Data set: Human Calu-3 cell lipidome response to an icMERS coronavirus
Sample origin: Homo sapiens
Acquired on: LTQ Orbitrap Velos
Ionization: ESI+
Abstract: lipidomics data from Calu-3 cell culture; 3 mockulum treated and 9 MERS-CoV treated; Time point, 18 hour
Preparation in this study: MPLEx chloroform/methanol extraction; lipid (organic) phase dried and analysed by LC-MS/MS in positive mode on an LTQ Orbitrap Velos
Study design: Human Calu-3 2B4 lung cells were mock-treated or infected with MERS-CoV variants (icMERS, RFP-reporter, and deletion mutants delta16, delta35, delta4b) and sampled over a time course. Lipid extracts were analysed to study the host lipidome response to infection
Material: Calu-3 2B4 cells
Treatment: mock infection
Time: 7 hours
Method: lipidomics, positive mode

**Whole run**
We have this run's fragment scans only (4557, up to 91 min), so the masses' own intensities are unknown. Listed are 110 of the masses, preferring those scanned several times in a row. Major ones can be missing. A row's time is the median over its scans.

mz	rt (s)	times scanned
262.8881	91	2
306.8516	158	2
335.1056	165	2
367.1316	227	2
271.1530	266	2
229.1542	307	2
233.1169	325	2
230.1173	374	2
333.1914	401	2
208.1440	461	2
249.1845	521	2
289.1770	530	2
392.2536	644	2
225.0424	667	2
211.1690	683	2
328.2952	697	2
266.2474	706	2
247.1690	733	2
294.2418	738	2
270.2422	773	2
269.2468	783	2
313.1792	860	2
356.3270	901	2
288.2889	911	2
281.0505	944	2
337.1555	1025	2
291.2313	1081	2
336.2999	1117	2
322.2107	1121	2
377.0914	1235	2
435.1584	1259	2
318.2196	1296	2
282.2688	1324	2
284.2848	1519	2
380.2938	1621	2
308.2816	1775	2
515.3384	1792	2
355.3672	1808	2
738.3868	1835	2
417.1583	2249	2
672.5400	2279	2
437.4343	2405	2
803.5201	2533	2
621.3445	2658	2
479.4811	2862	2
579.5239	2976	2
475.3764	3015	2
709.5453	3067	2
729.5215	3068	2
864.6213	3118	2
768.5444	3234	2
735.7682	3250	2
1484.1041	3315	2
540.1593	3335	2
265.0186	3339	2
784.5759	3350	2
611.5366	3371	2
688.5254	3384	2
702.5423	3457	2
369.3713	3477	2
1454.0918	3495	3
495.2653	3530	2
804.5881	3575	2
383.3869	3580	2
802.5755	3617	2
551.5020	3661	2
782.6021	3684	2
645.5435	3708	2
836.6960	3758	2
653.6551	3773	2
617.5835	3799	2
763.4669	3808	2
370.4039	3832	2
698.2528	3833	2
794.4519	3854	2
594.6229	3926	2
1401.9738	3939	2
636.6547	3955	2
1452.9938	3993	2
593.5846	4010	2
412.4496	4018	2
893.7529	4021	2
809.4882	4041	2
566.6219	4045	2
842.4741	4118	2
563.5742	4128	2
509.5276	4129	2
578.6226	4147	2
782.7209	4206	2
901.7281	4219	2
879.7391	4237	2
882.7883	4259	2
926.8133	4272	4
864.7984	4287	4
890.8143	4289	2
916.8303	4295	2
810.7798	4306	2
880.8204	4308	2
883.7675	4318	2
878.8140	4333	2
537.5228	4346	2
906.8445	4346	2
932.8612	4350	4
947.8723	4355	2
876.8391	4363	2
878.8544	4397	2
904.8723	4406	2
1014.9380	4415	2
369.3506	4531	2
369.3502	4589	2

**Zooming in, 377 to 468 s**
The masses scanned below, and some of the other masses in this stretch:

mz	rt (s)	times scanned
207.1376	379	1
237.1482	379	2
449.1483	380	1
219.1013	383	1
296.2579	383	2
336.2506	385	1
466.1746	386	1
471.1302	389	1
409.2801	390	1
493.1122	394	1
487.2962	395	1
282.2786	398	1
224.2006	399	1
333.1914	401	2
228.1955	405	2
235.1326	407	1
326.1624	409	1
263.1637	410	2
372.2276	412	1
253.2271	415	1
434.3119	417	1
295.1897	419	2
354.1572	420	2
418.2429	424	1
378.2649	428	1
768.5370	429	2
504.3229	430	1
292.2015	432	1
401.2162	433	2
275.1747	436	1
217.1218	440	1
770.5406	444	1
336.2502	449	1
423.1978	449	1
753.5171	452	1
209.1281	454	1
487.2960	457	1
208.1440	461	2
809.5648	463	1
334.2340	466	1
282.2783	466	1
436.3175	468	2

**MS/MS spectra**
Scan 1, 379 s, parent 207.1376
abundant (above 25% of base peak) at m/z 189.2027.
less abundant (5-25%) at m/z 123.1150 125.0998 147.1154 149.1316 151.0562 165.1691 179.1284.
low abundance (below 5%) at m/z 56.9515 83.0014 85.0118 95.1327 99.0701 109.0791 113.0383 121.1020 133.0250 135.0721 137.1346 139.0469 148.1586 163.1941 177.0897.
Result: Ion formula C13H19O2+; adduct and structure open. This scan alone may not settle the call. Some main peaks are unassigned, so the spectrum may be mixed.

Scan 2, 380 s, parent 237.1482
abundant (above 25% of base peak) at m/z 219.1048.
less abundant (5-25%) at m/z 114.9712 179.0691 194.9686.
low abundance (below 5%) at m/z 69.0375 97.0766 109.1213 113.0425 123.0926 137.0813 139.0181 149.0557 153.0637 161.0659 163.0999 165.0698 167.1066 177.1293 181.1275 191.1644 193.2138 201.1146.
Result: Ion formula C14H21O3+; adduct and structure open. This scan alone may not settle the call. Some main peaks are unassigned, so the spectrum may be mixed.

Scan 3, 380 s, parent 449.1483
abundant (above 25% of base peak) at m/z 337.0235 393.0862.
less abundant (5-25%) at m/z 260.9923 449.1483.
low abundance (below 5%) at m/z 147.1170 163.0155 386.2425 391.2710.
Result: Ion formula probably C19H31O8P2+. This scan alone may not settle the call.
Chance of each structure for C19H30O8P2 [M+H]+:
- CC(C)(C)c1ccc(OP2(=O)OCC3(COP(=O)(O)OC3)CO2)c(C(C)(C)C)c1 32%
- not listed 68%
Peak assignments:
- m/z 260.9923 C5H11O8P2+ (loss of C14H20)
- m/z 337.0235 C11H15O8P2+ (loss of C8H16)
- m/z 393.0862 C15H23O8P2+ (loss of C4H8)
- m/z 449.1483 C19H31O8P2+ precursor

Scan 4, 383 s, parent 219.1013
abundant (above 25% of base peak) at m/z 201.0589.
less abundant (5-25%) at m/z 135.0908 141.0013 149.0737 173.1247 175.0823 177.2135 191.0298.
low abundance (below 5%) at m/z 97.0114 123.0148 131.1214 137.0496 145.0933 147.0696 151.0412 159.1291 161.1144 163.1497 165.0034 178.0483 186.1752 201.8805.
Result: Ion formula C13H15O3+; adduct and structure open. This scan alone may not settle the call. Some main peaks are unassigned, so the spectrum may be mixed.

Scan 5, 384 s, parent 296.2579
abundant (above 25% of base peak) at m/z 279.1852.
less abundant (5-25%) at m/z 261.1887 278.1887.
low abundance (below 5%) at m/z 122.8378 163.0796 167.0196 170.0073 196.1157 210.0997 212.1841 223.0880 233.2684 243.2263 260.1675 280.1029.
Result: Ion formula C18H34NO2+; adduct and structure open. This scan alone may not settle the call. Some main peaks are unassigned, so the spectrum may be mixed.

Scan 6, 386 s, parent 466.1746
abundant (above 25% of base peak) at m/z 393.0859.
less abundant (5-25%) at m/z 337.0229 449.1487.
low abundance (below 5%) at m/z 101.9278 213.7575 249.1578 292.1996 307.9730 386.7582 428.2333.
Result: Ion formula probably C19H34NO8P2+. This ion alone may not settle the call.
Peak assignments:
- m/z 337.0229 C11H15O8P2+ (loss of C8H19N)
- m/z 393.0859 C15H23O8P2+ (loss of C4H11N)
- m/z 449.1487 C19H31O8P2+ (loss of NH3)

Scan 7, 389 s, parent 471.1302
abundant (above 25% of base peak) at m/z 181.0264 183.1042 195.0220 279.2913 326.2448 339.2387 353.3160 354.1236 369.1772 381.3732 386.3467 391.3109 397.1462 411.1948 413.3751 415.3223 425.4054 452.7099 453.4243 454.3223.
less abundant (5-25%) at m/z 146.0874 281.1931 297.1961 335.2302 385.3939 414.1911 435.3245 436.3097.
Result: Ion formula probably C19H30NaO8P2+. This ion alone may not settle the call.

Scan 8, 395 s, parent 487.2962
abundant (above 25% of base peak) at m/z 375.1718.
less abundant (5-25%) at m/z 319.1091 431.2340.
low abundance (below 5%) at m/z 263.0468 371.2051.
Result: Tentatively CC(C)(C)c1cc2c(c(C(C)(C)C)c1)OP(=O)(O)Oc1c(cc(C(C)(C)C)cc1C(C)(C)C)C2 (C29H43O4P, [M+H]+). Likely class: Organic phosphoric acids and derivatives.
Chance of each structure for C29H43O4P [M+H]+:
- CC(C)(C)c1cc2c(c(C(C)(C)C)c1)OP(=O)(O)Oc1c(cc(C(C)(C)C)cc1C(C)(C)C)C2 54%
- CC(C)(C)c1ccc2c(C(C)(C)C)c1Cc1c(C(C)(C)C)ccc(c1C(C)(C)C)OP(=O)(O)O2 4%
- COP1(=O)Oc2c(cc(C(C)(C)C)cc2C(C)(C)C)-c2cc(C(C)(C)C)cc(C(C)(C)C)c2O1 4%
- CC(C)(C)c1cc2c(c(C(C)(C)C)c1)Cc1c(cc(C(C)(C)C)cc1C(C)(C)C)OP(=O)(O)O2 4%
- not listed 34%
Peak assignments:
- m/z 319.1091 C17H20O4P+ (loss of C12H24)
- m/z 375.1718 C21H28O4P+ (loss of C8H16)
- m/z 431.2340 C25H36O4P+ (loss of C4H8)

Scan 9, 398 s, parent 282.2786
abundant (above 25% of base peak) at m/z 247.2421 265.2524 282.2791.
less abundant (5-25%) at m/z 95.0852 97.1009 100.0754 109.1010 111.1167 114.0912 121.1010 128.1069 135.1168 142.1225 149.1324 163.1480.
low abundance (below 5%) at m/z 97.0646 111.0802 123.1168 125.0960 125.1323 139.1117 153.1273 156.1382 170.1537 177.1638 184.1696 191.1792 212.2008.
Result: A weak lead: FA 18:1 amide, C18H35NO, [M+H]+.
Peak assignments:
- m/z 95.0852 C7H11+ (loss of C11H25NO)
- m/z 97.0646 C6H9O+ (loss of C12H27N)
- m/z 97.1009 C7H13+ (loss of C11H23NO)
- m/z 100.0754 C5H10NO+ (loss of C13H26)
- m/z 109.1010 C8H13+ (loss of C10H23NO)
- m/z 111.0802 C7H11O+ (loss of C11H25N)
- m/z 111.1167 C8H15+ (loss of C10H21NO)
- m/z 114.0912 C6H12NO+ (loss of C12H24)
- m/z 121.1010 C9H13+
- m/z 123.1168 C9H15+ (loss of C9H21NO)
- m/z 125.0960 C8H13O+ (loss of C10H23N)
- m/z 125.1323 C9H17+ (loss of C9H19NO)
- m/z 128.1069 C7H14NO+ (loss of C11H22)
- m/z 135.1168 C10H15+
- m/z 139.1117 C9H15O+ (loss of C9H21N)
- m/z 142.1225 C8H16NO+ (loss of C10H20)
- m/z 149.1324 C11H17+
- m/z 153.1273 C10H17O+ (loss of C8H19N)
- m/z 156.1382 C9H18NO+ (loss of C9H18)
- m/z 170.1537 C10H20NO+ (loss of C8H16)
- m/z 184.1696 C11H22NO+ (loss of C7H14)
- m/z 212.2008 C13H26NO+ (loss of C5H10)
- m/z 247.2421 C18H31+ (loss of H2O + NH3)
- m/z 265.2524 C18H33O+ (loss of NH3)
- m/z 282.2791 C18H36NO+ precursor

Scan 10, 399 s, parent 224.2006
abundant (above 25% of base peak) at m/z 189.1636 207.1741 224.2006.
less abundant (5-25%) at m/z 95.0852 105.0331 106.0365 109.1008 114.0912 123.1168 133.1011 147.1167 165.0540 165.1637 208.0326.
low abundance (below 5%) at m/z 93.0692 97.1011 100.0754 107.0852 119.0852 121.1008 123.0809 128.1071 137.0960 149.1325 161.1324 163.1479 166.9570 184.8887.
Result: A weak lead: FA 14:2 amide, C14H25NO, [M+H]+.
Peak assignments:
- m/z 93.0692 C7H9+ (loss of C7H17NO)
- m/z 95.0852 C7H11+ (loss of C7H15NO)
- m/z 100.0754 C5H10NO+ (loss of C9H16)
- m/z 107.0852 C8H11+ (loss of C6H15NO)
- m/z 109.1008 C8H13+ (loss of C6H13NO)
- m/z 114.0912 C6H12NO+ (loss of C8H14)
- m/z 119.0852 C9H11+
- m/z 121.1008 C9H13+ (loss of C5H13NO)
- m/z 123.0809 C8H11O+ (loss of C6H15N)
- m/z 123.1168 C9H15+ (loss of C5H11NO)
- m/z 128.1071 C7H14NO+ (loss of C7H12)
- m/z 137.0960 C9H13O+ (loss of C5H13N)
- m/z 147.1167 C11H15+
- m/z 149.1325 C11H17+ (loss of C3H9NO)
- m/z 161.1324 C12H17+
- m/z 163.1479 C12H19+ (loss of C2H7NO)
- m/z 165.1637 C12H21+ (loss of C2H5NO)
- m/z 189.1636 C14H21+ (loss of H2O + NH3)
- m/z 207.1741 C14H23O+ (loss of NH3)
- m/z 224.2006 C14H26NO+ precursor

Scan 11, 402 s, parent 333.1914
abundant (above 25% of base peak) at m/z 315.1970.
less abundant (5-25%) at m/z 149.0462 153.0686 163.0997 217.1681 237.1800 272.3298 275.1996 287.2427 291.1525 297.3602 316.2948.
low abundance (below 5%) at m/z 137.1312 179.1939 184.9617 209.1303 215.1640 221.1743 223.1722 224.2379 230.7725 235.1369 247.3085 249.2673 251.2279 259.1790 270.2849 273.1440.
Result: Ion formula C17H25N4O3+; adduct and structure open. This scan alone may not settle the call. Some main peaks are unassigned, so the spectrum may be mixed.

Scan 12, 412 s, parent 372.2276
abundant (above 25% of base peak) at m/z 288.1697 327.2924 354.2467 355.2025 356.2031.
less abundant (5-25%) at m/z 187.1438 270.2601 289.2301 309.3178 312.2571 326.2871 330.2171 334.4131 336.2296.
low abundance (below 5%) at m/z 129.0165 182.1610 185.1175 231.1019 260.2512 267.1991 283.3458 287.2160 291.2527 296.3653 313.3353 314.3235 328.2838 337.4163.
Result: Ion formula probably C21H30N3O3+.
Peak assignments:
- m/z 185.1175 C10H17O3+ (loss of C11H13N3)
- m/z 187.1438 C9H19N2O2+ (loss of C12H11NO)
- m/z 288.1697 C16H22N3O2+ (loss of C5H8O)
- m/z 330.2171 C19H28N3O2+ (loss of C2H2O)
- m/z 355.2025 C21H27N2O3+ (loss of NH3)

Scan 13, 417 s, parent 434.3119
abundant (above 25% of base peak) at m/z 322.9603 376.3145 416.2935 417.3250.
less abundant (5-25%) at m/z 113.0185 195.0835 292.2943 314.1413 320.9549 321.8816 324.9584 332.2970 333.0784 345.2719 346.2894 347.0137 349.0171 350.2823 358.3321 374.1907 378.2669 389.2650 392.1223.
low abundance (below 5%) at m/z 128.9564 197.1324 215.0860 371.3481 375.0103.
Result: Ion formula probably C23H40N5O3+. This scan alone may not settle the call. Some main peaks are unassigned, so the spectrum may be mixed.

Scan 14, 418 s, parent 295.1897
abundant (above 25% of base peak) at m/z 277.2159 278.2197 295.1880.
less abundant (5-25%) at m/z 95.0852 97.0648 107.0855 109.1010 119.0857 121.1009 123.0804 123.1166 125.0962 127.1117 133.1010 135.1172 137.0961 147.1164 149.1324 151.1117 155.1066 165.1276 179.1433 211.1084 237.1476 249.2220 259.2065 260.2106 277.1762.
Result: Neutral losses: C6H10O4 to 149.1324. Fragments with one fitting formula: 165.1276 C11H17O+, 155.1066 C9H15O2+, 151.1117 C10H15O+, 149.1324 C11H17+, 147.1164 C11H15+, 137.0961 C9H13O+, 135.1172 C10H15+, 133.1010 C10H13+, 127.1117 C8H15O+, 125.0962 C8H13O+, 123.1166 C9H15+, 123.0804 C8H11O+, 121.1009 C9H13+, 119.0857 C9H11+, 109.1010 C8H13+, 107.0855 C8H11+, 97.0648 C6H9O+, 95.0852 C7H11+.

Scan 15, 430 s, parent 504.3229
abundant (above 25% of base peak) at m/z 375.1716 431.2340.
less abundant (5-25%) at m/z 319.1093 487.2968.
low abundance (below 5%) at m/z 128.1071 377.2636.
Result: Ion formula probably C29H47NO4P+.
Chance of each structure for C29H43O4P [M+NH4]+:
- CC(C)(C)c1cc2c(c(C(C)(C)C)c1)OP(=O)(O)Oc1c(cc(C(C)(C)C)cc1C(C)(C)C)C2 47%
- not listed 53%
Peak assignments:
- m/z 319.1093 C17H20O4P+ (loss of C12H27N)
- m/z 375.1716 C21H28O4P+ (loss of C8H19N)
- m/z 431.2340 C25H36O4P+ (loss of C4H11N)
- m/z 487.2968 C29H44O4P+ (loss of NH3)

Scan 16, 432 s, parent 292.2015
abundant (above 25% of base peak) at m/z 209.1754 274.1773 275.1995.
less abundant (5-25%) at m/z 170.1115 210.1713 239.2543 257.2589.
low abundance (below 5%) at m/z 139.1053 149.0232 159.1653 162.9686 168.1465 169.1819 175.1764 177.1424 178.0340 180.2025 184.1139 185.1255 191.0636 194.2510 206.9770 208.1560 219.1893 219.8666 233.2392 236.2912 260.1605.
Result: Ion formula probably C16H26N3O2+. This scan alone may not settle the call.

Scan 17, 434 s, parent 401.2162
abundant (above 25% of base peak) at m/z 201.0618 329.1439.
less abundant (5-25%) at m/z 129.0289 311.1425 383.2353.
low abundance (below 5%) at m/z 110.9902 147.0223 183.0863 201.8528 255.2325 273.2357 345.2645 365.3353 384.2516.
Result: Ion formula C20H33O8+; adduct and structure open. This scan alone may not settle the call. Some main peaks are unassigned, so the spectrum may be mixed.

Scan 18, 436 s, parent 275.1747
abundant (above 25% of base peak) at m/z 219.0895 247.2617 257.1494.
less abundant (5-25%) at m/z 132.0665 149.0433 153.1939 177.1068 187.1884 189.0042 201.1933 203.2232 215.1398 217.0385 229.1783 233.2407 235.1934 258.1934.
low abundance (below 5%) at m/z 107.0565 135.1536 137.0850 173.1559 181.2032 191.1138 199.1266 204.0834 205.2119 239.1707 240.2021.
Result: Ion formula probably C16H23N2O2+. This scan alone may not settle the call. Some main peaks are unassigned, so the spectrum may be mixed.

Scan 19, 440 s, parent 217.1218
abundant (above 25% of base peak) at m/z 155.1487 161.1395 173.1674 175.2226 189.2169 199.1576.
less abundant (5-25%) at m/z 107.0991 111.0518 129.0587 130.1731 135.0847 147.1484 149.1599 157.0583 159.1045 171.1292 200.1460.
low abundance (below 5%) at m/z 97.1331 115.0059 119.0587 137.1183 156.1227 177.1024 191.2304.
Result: Ion formula probably C14H17O2+. This scan alone may not settle the call. Some main peaks are unassigned, so the spectrum may be mixed.

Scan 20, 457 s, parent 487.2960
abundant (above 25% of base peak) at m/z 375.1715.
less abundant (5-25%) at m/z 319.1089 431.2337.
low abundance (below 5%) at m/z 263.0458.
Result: Tentatively CC(C)(C)c1cc2c(c(C(C)(C)C)c1)OP(=O)(O)Oc1c(cc(C(C)(C)C)cc1C(C)(C)C)C2 (C29H43O4P, [M+H]+).
Chance of each structure for C29H43O4P [M+H]+:
- CC(C)(C)c1cc2c(c(C(C)(C)C)c1)OP(=O)(O)Oc1c(cc(C(C)(C)C)cc1C(C)(C)C)C2 54%
- CC(C)(C)c1ccc2c(C(C)(C)C)c1Cc1c(C(C)(C)C)ccc(c1C(C)(C)C)OP(=O)(O)O2 4%
- COP1(=O)Oc2c(cc(C(C)(C)C)cc2C(C)(C)C)-c2cc(C(C)(C)C)cc(C(C)(C)C)c2O1 4%
- CC(C)(C)c1cc2c(c(C(C)(C)C)c1)Cc1c(cc(C(C)(C)C)cc1C(C)(C)C)OP(=O)(O)O2 4%
- not listed 34%
Peak assignments:
- m/z 319.1089 C17H20O4P+ (loss of C12H24)
- m/z 375.1715 C21H28O4P+ (loss of C8H16)
- m/z 431.2337 C25H36O4P+ (loss of C4H8)

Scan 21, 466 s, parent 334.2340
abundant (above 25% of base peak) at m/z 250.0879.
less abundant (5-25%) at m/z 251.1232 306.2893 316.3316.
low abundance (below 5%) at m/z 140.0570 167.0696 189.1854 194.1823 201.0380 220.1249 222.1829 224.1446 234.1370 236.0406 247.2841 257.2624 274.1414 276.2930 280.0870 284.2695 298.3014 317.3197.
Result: Ion formula C18H33NNaO3+; adduct and structure open. This ion alone may not settle the call. Some main peaks are unassigned, so the spectrum may be mixed.

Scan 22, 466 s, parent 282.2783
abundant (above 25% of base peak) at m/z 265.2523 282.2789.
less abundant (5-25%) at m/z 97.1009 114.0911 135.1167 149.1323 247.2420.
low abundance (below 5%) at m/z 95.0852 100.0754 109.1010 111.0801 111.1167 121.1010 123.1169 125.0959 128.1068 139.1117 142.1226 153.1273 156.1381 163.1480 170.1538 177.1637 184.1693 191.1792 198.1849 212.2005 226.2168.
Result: A weak lead: FA 18:1 amide, C18H35NO, [M+H]+.
Peak assignments:
- m/z 95.0852 C7H11+ (loss of C11H25NO)
- m/z 97.1009 C7H13+ (loss of C11H23NO)
- m/z 100.0754 C5H10NO+ (loss of C13H26)
- m/z 109.1010 C8H13+ (loss of C10H23NO)
- m/z 111.0801 C7H11O+ (loss of C11H25N)
- m/z 111.1167 C8H15+ (loss of C10H21NO)
- m/z 114.0911 C6H12NO+ (loss of C12H24)
- m/z 121.1010 C9H13+
- m/z 123.1169 C9H15+ (loss of C9H21NO)
- m/z 125.0959 C8H13O+ (loss of C10H23N)
- m/z 128.1068 C7H14NO+ (loss of C11H22)
- m/z 135.1167 C10H15+
- m/z 139.1117 C9H15O+ (loss of C9H21N)
- m/z 142.1226 C8H16NO+ (loss of C10H20)
- m/z 149.1323 C11H17+
- m/z 153.1273 C10H17O+ (loss of C8H19N)
- m/z 156.1381 C9H18NO+ (loss of C9H18)
- m/z 170.1538 C10H20NO+ (loss of C8H16)
- m/z 184.1693 C11H22NO+ (loss of C7H14)
- m/z 198.1849 C12H24NO+ (loss of C6H12)
- m/z 212.2005 C13H26NO+ (loss of C5H10)
- m/z 226.2168 C14H28NO+ (loss of C4H8)
- m/z 247.2420 C18H31+ (loss of H2O + NH3)
- m/z 265.2523 C18H33O+ (loss of NH3)
- m/z 282.2789 C18H36NO+ precursor

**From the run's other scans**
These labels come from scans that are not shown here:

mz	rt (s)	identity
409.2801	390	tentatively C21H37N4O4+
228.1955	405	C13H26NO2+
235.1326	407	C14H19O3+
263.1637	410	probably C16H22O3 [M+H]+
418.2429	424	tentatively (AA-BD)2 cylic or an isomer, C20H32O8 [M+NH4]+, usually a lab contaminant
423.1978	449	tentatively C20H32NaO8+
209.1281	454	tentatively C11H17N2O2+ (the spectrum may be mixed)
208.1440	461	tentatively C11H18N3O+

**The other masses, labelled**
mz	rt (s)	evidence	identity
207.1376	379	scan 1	probably C13H19O2+ (the spectrum may be mixed)
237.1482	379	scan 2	probably C14H21O3+ (the spectrum may be mixed)
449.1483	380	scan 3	tentatively C19H31O8P2+
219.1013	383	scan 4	probably C13H15O3+ (the spectrum may be mixed)
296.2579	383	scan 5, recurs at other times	probably C18H34NO2+ (the spectrum may be mixed) (perhaps background, or a peak's tail)
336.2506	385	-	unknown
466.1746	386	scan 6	tentatively C19H34NO8P2+
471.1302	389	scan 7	tentatively C19H30NaO8P2+
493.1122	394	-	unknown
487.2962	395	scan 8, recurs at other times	tentatively CC(C)(C)c1cc2c(c(C(C)(C)C)c1)OP(=O)(O)Oc1c(cc(C(C)(C)C)cc1C(C)(C)C)C2, C29H43O4P [M+H]+, usually a lab contaminant (perhaps background, or a peak's tail)
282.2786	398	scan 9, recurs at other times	tentatively FA 18:1 amide, C18H35NO [M+H]+, usually a lab contaminant (perhaps background, or a peak's tail)
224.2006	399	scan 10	tentatively FA 14:2 amide, C14H25NO [M+H]+
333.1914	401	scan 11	probably C17H25N4O3+ (the spectrum may be mixed)
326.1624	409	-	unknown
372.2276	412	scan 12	tentatively C21H30N3O3+
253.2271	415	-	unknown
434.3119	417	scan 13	tentatively C23H40N5O3+ (the spectrum may be mixed)
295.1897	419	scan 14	unknown
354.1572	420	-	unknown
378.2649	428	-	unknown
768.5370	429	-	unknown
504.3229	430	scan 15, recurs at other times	tentatively C29H47NO4P+ (perhaps background, or a peak's tail)
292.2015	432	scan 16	tentatively C16H26N3O2+
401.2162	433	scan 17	probably C20H33O8+ (the spectrum may be mixed)
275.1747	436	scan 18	tentatively C16H23N2O2+ (the spectrum may be mixed)
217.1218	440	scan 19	tentatively C14H17O2+ (the spectrum may be mixed)
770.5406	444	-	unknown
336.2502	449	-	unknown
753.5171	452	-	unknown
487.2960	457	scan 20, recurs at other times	tentatively CC(C)(C)c1cc2c(c(C(C)(C)C)c1)OP(=O)(O)Oc1c(cc(C(C)(C)C)cc1C(C)(C)C)C2, C29H43O4P [M+H]+, usually a lab contaminant (perhaps background, or a peak's tail)
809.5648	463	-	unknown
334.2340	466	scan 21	probably C18H33NNaO3+ (the spectrum may be mixed)
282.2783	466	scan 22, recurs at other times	tentatively FA 18:1 amide, C18H35NO [M+H]+, usually a lab contaminant (perhaps background, or a peak's tail)
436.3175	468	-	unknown